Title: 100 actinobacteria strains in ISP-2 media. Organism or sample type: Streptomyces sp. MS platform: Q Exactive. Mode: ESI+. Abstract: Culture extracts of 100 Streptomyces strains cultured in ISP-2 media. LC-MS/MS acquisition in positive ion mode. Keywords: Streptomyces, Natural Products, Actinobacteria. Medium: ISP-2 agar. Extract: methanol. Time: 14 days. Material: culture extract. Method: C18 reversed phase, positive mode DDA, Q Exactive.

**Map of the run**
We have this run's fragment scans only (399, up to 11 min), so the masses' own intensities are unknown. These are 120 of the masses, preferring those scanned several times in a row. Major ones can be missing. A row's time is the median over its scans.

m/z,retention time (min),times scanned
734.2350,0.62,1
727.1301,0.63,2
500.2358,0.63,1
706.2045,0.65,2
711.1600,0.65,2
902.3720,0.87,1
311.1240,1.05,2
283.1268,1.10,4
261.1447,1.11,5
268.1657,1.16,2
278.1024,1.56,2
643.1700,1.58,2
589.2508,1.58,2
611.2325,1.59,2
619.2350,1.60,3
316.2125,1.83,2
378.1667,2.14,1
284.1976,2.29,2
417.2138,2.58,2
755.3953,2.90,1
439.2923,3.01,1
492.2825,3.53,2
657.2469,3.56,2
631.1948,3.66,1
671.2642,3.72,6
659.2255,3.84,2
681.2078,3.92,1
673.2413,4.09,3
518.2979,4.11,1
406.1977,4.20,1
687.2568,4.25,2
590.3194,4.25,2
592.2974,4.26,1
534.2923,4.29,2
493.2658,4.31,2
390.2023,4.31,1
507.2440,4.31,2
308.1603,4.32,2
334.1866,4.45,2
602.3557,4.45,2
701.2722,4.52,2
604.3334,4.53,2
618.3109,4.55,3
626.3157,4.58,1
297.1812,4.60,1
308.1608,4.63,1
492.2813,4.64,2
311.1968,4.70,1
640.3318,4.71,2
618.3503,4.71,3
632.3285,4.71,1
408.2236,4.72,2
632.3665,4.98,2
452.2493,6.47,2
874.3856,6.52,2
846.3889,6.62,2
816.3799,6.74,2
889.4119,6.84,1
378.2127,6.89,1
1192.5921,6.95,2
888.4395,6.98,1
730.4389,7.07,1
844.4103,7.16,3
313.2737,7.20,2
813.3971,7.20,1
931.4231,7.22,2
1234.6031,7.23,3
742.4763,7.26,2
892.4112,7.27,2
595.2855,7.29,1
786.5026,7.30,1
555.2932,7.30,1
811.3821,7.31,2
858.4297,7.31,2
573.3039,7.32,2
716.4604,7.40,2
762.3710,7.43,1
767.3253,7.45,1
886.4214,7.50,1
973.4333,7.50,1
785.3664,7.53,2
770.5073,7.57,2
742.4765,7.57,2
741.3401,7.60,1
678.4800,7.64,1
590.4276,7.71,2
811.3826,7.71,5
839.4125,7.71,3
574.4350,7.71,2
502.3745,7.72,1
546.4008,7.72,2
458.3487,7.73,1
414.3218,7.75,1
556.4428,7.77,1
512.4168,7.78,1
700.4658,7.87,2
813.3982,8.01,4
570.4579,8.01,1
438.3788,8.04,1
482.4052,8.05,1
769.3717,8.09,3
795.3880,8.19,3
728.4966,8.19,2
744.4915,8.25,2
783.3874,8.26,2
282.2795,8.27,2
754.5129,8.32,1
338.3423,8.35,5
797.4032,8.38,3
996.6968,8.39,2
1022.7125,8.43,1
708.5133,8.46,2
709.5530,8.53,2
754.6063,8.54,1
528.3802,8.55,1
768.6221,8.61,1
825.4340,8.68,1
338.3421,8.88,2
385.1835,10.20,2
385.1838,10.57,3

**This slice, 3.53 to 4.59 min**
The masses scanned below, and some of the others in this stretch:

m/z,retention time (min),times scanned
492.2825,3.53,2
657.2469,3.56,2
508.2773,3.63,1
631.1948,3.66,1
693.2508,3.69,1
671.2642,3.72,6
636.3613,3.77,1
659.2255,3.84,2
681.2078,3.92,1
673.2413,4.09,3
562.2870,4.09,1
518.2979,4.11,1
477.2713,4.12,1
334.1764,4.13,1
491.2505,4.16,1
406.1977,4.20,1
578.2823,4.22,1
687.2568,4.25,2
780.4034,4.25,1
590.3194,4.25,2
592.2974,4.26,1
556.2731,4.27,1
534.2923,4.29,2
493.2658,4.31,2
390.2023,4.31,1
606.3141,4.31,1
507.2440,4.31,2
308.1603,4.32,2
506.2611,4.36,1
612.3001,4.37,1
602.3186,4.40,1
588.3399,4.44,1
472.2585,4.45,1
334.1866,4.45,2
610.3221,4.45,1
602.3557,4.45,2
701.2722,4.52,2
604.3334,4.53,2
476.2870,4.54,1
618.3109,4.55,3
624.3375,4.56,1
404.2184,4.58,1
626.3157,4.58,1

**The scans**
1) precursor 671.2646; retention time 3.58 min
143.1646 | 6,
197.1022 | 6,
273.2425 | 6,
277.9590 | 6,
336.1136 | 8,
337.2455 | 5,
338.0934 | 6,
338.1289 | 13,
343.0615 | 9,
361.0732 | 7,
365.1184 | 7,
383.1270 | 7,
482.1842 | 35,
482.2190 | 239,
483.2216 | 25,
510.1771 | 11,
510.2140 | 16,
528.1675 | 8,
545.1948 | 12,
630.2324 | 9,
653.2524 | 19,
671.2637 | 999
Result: Formula C34H39FN2O11 ([M+H]+), rings plus double bonds: 16. No structure assigned.
Peaks:
653.2524 C34H38FN2O10+ loss of H2O
671.2637 C34H40FN2O11+ (precursor)

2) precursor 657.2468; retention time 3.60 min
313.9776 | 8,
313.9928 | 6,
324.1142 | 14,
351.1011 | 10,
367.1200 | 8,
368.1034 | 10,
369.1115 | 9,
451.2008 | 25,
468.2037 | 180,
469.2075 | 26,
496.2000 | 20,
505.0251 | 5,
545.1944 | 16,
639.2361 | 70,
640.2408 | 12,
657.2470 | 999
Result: Mass differences fit H2O to 639.2361. Tentative formulas, best first: C36H37N2O10+ 0.12.

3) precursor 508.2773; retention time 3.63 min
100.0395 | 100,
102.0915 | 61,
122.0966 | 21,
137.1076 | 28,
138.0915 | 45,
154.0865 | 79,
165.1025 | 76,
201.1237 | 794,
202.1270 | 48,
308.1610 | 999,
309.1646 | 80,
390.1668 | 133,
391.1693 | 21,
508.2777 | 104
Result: Small ions: 165.1025 C9H13N2O+, 154.0865 C8H12NO2+, 102.0915 C5H12NO+, 100.0395 C4H6NO2+.

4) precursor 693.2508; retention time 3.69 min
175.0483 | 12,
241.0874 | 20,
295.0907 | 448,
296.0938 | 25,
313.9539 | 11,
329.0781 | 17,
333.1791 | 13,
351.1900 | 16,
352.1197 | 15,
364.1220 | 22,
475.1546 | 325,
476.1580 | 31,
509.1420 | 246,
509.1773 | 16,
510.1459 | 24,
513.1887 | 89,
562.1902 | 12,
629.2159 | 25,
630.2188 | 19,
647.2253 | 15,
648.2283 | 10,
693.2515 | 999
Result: Mass differences fit C6H12O6 to 513.1887. Tentative formulas, best first: C32H41N2O15+ 0.15; C33H45N2O10S2+ 0.09.

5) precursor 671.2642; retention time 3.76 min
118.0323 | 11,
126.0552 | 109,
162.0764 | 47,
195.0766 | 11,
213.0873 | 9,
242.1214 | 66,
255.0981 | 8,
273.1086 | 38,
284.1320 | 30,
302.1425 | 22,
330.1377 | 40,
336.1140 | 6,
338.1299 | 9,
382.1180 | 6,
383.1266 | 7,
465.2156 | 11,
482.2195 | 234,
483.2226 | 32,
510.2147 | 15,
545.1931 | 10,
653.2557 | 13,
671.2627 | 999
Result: Small ions: 126.0552 C6H8NO2+.

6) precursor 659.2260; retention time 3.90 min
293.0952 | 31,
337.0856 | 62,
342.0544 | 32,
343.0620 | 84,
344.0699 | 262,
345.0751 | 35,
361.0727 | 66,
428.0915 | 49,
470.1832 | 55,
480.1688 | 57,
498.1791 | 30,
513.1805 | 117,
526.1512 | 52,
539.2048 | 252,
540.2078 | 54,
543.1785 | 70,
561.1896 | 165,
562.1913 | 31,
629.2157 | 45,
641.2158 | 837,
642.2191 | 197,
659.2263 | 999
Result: Mass differences fit H2O to 641.2158. Tentative formulas, best first: C35H35N2O11+ 0.26.

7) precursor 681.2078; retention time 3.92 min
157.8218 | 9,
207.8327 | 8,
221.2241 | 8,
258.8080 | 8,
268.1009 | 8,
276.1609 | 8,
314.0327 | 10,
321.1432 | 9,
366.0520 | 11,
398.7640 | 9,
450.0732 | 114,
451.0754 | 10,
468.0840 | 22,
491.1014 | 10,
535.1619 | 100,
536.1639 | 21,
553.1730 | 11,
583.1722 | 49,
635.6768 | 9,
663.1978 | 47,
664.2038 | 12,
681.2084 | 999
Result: Mass differences fit H2O to 663.1978. Tentative formulas, best first: C37H33N2O11+ 0.28.

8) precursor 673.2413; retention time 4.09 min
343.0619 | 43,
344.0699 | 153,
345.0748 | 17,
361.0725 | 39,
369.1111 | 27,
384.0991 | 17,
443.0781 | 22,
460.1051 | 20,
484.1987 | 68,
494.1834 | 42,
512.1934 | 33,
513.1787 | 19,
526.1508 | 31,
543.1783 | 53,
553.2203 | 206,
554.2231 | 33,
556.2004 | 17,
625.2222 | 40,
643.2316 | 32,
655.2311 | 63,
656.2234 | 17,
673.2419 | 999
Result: Tentative composition C32H38N6NaO7S+.
Peaks:
625.2222 C31H34N6NaO5S+ loss of CH4O2
643.2316 C31H36N6NaO6S+ loss of CH2O
655.2311 C32H36N6NaO6S+ loss of H2O
673.2419 C32H38N6NaO7S+ (precursor)

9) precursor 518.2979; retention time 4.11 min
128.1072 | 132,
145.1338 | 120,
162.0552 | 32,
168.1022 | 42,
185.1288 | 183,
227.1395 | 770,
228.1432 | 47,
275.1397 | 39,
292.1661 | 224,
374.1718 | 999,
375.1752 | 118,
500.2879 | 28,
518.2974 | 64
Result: Tentative composition C26H40N5O6+.
Peaks:
128.1072 C7H14NO+
145.1338 C7H17N2O+
168.1022 C9H14NO2+
185.1288 C9H17N2O2+
227.1395 C11H19N2O3+
292.1661 C15H22N3O3+
374.1718 C19H24N3O5+
518.2974 C26H40N5O6+ (precursor)

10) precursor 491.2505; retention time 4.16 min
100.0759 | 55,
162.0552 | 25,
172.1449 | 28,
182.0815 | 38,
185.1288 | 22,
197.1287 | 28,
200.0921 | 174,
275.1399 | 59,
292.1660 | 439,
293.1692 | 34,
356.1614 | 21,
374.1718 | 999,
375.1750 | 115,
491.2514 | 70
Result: Small ions: 100.0759 C5H10NO+. Tentative formulas, best first: C24H35N4O7+ 0.27.

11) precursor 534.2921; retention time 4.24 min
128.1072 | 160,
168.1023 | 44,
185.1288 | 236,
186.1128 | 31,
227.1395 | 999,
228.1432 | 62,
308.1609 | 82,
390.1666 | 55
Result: Likely formula C26H39N5O7 ([M+H]+, ion C26H40N5O7+).
Peaks:
128.1072 C7H14NO+
168.1023 C9H14NO2+
185.1288 C9H17N2O2+
227.1395 C11H19N2O3+
308.1609 C15H22N3O4+
390.1666 C19H24N3O6+
Structure candidates for C26H39N5O7 [M+H]+, most likely first:
CC(=O)NCCCCCNC(=O)CCC(=O)N(O)CCCCCNC(=O)C1COC(c2ccccc2O)=N1 (in silico) 0.16
something else 0.84

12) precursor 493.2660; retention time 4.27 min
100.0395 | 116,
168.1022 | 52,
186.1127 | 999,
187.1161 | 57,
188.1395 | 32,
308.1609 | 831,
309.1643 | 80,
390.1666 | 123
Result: Tentative composition C24H37N4O7+.
Peaks:
100.0395 C4H6NO2+
168.1022 C9H14NO2+
186.1127 C9H16NO3+
308.1609 C15H22N3O4+
390.1666 C19H24N3O6+

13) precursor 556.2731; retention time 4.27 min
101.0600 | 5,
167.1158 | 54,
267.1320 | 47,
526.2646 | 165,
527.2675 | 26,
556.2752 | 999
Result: Appears at about the same time as scan 11, and together they fit one molecule, C26H39N5O7, as [M+H]+ there and [M+Na]+ here. The ion is then C26H39N5NaO7+.
Peaks:
167.1158 C7H16N2NaO+
267.1320 C11H20N2NaO4+
526.2646 C25H37N5NaO6+ loss of CH2O
556.2752 C26H39N5NaO7+ (precursor)

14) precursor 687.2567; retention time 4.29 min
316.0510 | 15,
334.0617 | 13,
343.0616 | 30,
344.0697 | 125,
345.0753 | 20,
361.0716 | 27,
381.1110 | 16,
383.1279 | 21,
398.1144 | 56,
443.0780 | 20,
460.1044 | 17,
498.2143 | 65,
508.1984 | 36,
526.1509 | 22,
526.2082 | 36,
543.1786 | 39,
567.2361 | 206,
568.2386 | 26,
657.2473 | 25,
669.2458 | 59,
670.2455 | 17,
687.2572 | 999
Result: Mass differences fit H2O to 669.2458, CH2O to 657.2473. Tentative formulas, best first: C34H40FN2O12+ 0.83; C37H39N2O11+ 0.11. Top candidate: [M+H]+ of C34H39FN2O12. Assuming C34H40FN2O12+: assigned ions: 669.2458 C34H38FN2O11+, 657.2473 C33H38FN2O11+, 526.1509 C27H25FNO9+, 460.1044 C22H19FNO9+, 443.0780 C22H16FO9+, 381.1110 C17H18FN2O7+, 316.0510 C8H14NO12+.

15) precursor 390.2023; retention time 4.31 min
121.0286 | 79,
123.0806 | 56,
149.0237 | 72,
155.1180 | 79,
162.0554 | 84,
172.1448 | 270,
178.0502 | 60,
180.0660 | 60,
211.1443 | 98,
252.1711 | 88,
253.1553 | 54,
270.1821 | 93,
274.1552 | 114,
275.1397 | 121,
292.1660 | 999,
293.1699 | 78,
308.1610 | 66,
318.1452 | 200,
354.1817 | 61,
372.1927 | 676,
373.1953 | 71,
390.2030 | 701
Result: Likely formula C20H27N3O5 ([M+H]+, ion C20H28N3O5+).
Peaks:
121.0286 C7H5O2+
123.0806 C8H11O+
149.0237 C8H5O3+
155.1180 C8H15N2O+
162.0554 C9H8NO2+
172.1448 C8H18N3O+
178.0502 C9H8NO3+
180.0660 C9H10NO3+
211.1443 C11H19N2O2+
252.1711 C13H22N3O2+
253.1553 C13H21N2O3+
270.1821 C13H24N3O3+
274.1552 C15H20N3O2+
275.1397 C15H19N2O3+
292.1660 C15H22N3O3+ loss of C5H6O2
308.1610 C15H22N3O4+ loss of C5H6O
318.1452 C16H20N3O4+ loss of C4H8O
354.1817 C20H24N3O3+ loss of 2 H2O
372.1927 C20H26N3O4+ loss of H2O
390.2030 C20H28N3O5+ (precursor)

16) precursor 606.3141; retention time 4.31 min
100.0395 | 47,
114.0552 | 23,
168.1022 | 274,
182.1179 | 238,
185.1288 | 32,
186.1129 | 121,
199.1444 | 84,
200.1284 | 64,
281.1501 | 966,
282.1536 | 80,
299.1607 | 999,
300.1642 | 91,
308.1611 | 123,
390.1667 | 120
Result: Likely formula C29H43N5O9 ([M+H]+, ion C29H44N5O9+).
Peaks:
100.0395 C4H6NO2+
168.1022 C9H14NO2+
182.1179 C10H16NO2+
186.1129 C9H16NO3+
199.1444 C10H19N2O2+
200.1284 C10H18NO3+
281.1501 C14H21N2O4+
299.1607 C14H23N2O5+
308.1611 C15H22N3O4+
390.1667 C19H24N3O6+

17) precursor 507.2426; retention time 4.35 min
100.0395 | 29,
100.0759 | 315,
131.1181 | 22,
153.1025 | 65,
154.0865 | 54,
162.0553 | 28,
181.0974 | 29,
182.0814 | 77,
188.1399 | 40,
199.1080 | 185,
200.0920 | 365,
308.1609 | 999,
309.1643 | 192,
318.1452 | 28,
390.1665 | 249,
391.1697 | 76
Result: Small ions: 154.0865 C8H12NO2+, 153.1025 C8H13N2O+, 100.0759 C5H10NO+.

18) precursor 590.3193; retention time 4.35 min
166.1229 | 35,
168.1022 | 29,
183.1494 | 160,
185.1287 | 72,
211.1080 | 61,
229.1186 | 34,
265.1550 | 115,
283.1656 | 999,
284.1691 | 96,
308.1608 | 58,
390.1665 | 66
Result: Likely formula C29H43N5O8 ([M+H]+, ion C29H44N5O8+). A better scan would help confirm this.
Peaks:
183.1494 C10H19N2O+
185.1287 C9H17N2O2+
211.1080 C10H15N2O3+
265.1550 C14H21N2O3+
283.1656 C14H23N2O4+
308.1608 C15H22N3O4+
390.1665 C19H24N3O6+

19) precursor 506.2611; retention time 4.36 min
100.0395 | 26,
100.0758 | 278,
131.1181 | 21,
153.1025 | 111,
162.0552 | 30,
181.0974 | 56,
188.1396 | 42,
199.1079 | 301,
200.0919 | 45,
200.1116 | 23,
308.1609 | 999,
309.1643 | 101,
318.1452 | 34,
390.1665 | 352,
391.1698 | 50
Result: Small ions: 153.1025 C8H13N2O+, 100.0758 C5H10NO+. Tentative formulas, best first: C24H36N5O7+ 0.11.

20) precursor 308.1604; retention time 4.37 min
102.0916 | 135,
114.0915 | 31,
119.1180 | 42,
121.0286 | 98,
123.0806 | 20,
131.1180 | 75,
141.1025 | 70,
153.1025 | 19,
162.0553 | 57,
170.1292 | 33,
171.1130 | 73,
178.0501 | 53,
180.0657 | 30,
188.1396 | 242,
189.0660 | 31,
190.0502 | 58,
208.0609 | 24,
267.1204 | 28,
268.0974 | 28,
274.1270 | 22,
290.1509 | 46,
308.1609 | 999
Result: Tentative composition C15H22N3O4+.
Peaks:
102.0916 C5H12NO+
114.0915 C6H12NO+
119.1180 C5H15N2O+
121.0286 C7H5O2+
123.0806 C8H11O+
131.1180 C6H15N2O+
141.1025 C7H13N2O+
153.1025 C8H13N2O+
162.0553 C9H8NO2+
170.1292 C8H16N3O+
171.1130 C8H15N2O2+
178.0501 C9H8NO3+
180.0657 C9H10NO3+
188.1396 C8H18N3O2+
189.0660 C10H9N2O2+
190.0502 C10H8NO3+
208.0609 C10H10NO4+
267.1204 C12H17N3O4+•
290.1509 C15H20N3O3+ loss of H2O
308.1609 C15H22N3O4+ (precursor)

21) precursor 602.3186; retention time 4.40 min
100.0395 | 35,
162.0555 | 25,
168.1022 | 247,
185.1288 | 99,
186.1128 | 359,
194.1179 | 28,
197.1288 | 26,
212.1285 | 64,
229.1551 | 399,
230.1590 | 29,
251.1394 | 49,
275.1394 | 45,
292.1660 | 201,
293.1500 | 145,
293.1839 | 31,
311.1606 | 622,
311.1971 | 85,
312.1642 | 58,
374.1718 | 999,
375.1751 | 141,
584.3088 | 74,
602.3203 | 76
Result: Likely formula C30H43N5O8 ([M+H]+, ion C30H44N5O8+).
Peaks:
168.1022 C9H14NO2+
185.1288 C9H17N2O2+
186.1128 C9H16NO3+
212.1285 C11H18NO3+
229.1551 C11H21N2O3+
251.1394 C13H19N2O3+
275.1394 C15H19N2O3+
292.1660 C15H22N3O3+
293.1500 C15H21N2O4+
311.1606 C15H23N2O5+
311.1971 C16H27N2O4+
374.1718 C19H24N3O5+
584.3088 C30H42N5O7+ loss of H2O
602.3203 C30H44N5O8+ (precursor)

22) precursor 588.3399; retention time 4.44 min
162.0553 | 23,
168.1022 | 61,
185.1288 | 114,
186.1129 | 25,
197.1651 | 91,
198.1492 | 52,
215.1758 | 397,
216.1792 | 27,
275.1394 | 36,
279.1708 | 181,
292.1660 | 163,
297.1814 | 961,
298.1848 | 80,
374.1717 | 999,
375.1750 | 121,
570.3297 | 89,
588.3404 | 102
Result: Likely formula C30H45N5O7 ([M+H]+, ion C30H46N5O7+).
Peaks:
168.1022 C9H14NO2+
185.1288 C9H17N2O2+
197.1651 C11H21N2O+
198.1492 C11H20NO2+
215.1758 C11H23N2O2+
279.1708 C15H23N2O3+
292.1660 C15H22N3O3+
297.1814 C15H25N2O4+
374.1717 C19H24N3O5+
570.3297 C30H44N5O6+ loss of H2O
588.3404 C30H46N5O7+ (precursor)

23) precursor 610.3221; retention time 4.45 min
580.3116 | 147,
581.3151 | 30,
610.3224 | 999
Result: Elutes with scan 22, and together they fit one molecule, C30H45N5O7, as [M+H]+ there and [M+Na]+ here. The ion is then C30H45N5NaO7+.
Peaks:
580.3116 C29H43N5NaO6+ loss of CH2O
610.3224 C30H45N5NaO7+ (precursor)

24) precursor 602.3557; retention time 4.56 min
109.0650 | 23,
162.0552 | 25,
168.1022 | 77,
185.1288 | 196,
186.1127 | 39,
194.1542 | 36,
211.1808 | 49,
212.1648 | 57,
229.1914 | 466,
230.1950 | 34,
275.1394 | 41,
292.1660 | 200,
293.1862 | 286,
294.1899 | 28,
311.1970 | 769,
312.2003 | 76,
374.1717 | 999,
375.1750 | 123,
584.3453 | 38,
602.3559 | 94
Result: Not annotated.

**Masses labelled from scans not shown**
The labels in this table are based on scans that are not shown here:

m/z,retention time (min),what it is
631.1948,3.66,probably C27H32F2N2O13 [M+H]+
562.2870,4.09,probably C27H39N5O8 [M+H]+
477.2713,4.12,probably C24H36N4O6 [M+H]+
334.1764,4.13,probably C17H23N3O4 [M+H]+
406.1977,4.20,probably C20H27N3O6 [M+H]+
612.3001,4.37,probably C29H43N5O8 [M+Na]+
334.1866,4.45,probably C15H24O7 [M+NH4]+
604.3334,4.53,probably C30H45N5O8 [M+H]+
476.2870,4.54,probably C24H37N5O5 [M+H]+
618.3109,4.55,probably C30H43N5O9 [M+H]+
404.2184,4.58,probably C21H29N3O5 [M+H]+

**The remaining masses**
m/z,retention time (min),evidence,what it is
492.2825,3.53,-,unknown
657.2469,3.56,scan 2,unknown
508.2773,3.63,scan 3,unknown
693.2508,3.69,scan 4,unknown
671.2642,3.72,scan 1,probably C34H39FN2O11 [M+H]+
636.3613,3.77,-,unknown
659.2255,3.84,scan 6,unknown
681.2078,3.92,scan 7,unknown
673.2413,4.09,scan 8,tentatively C32H38N6NaO7S+
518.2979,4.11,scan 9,tentatively C26H40N5O6+
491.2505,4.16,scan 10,unknown
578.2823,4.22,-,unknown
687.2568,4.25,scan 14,unknown
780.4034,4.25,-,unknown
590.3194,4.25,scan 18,probably C29H43N5O8 [M+H]+
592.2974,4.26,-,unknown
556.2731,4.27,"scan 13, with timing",probably [M+Na]+ of the molecule that gives 534.2923 (C26H39N5O7)
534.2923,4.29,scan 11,probably C26H39N5O7 [M+H]+
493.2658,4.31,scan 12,tentatively C24H37N4O7+
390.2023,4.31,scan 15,probably C20H27N3O5 [M+H]+
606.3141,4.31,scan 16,probably C29H43N5O9 [M+H]+
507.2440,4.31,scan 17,unknown
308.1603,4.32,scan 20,tentatively C15H22N3O4+
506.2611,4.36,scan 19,unknown
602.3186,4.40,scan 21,probably C30H43N5O8 [M+H]+
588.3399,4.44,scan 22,probably C30H45N5O7 [M+H]+
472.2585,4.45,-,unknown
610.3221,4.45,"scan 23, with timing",probably [M+Na]+ of the molecule that gives 588.3399 (C30H45N5O7)
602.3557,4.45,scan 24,unknown
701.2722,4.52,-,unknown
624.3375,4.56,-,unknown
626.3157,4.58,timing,probably [M+Na]+ of the molecule that gives 604.3334 (C30H45N5O8)

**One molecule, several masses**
- At 4.29 min, 2 masses probably come from one molecule, C26H39N5O7: 534.2923 [M+H]+ and 556.2731 [M+Na]+.
- At 4.44 min, 2 masses probably come from one molecule, C30H45N5O7: 588.3399 [M+H]+ and 610.3221 [M+Na]+.
- At 4.53 min, 2 masses probably come from one molecule, C30H45N5O8: 604.3334 [M+H]+ and 626.3157 [M+Na]+.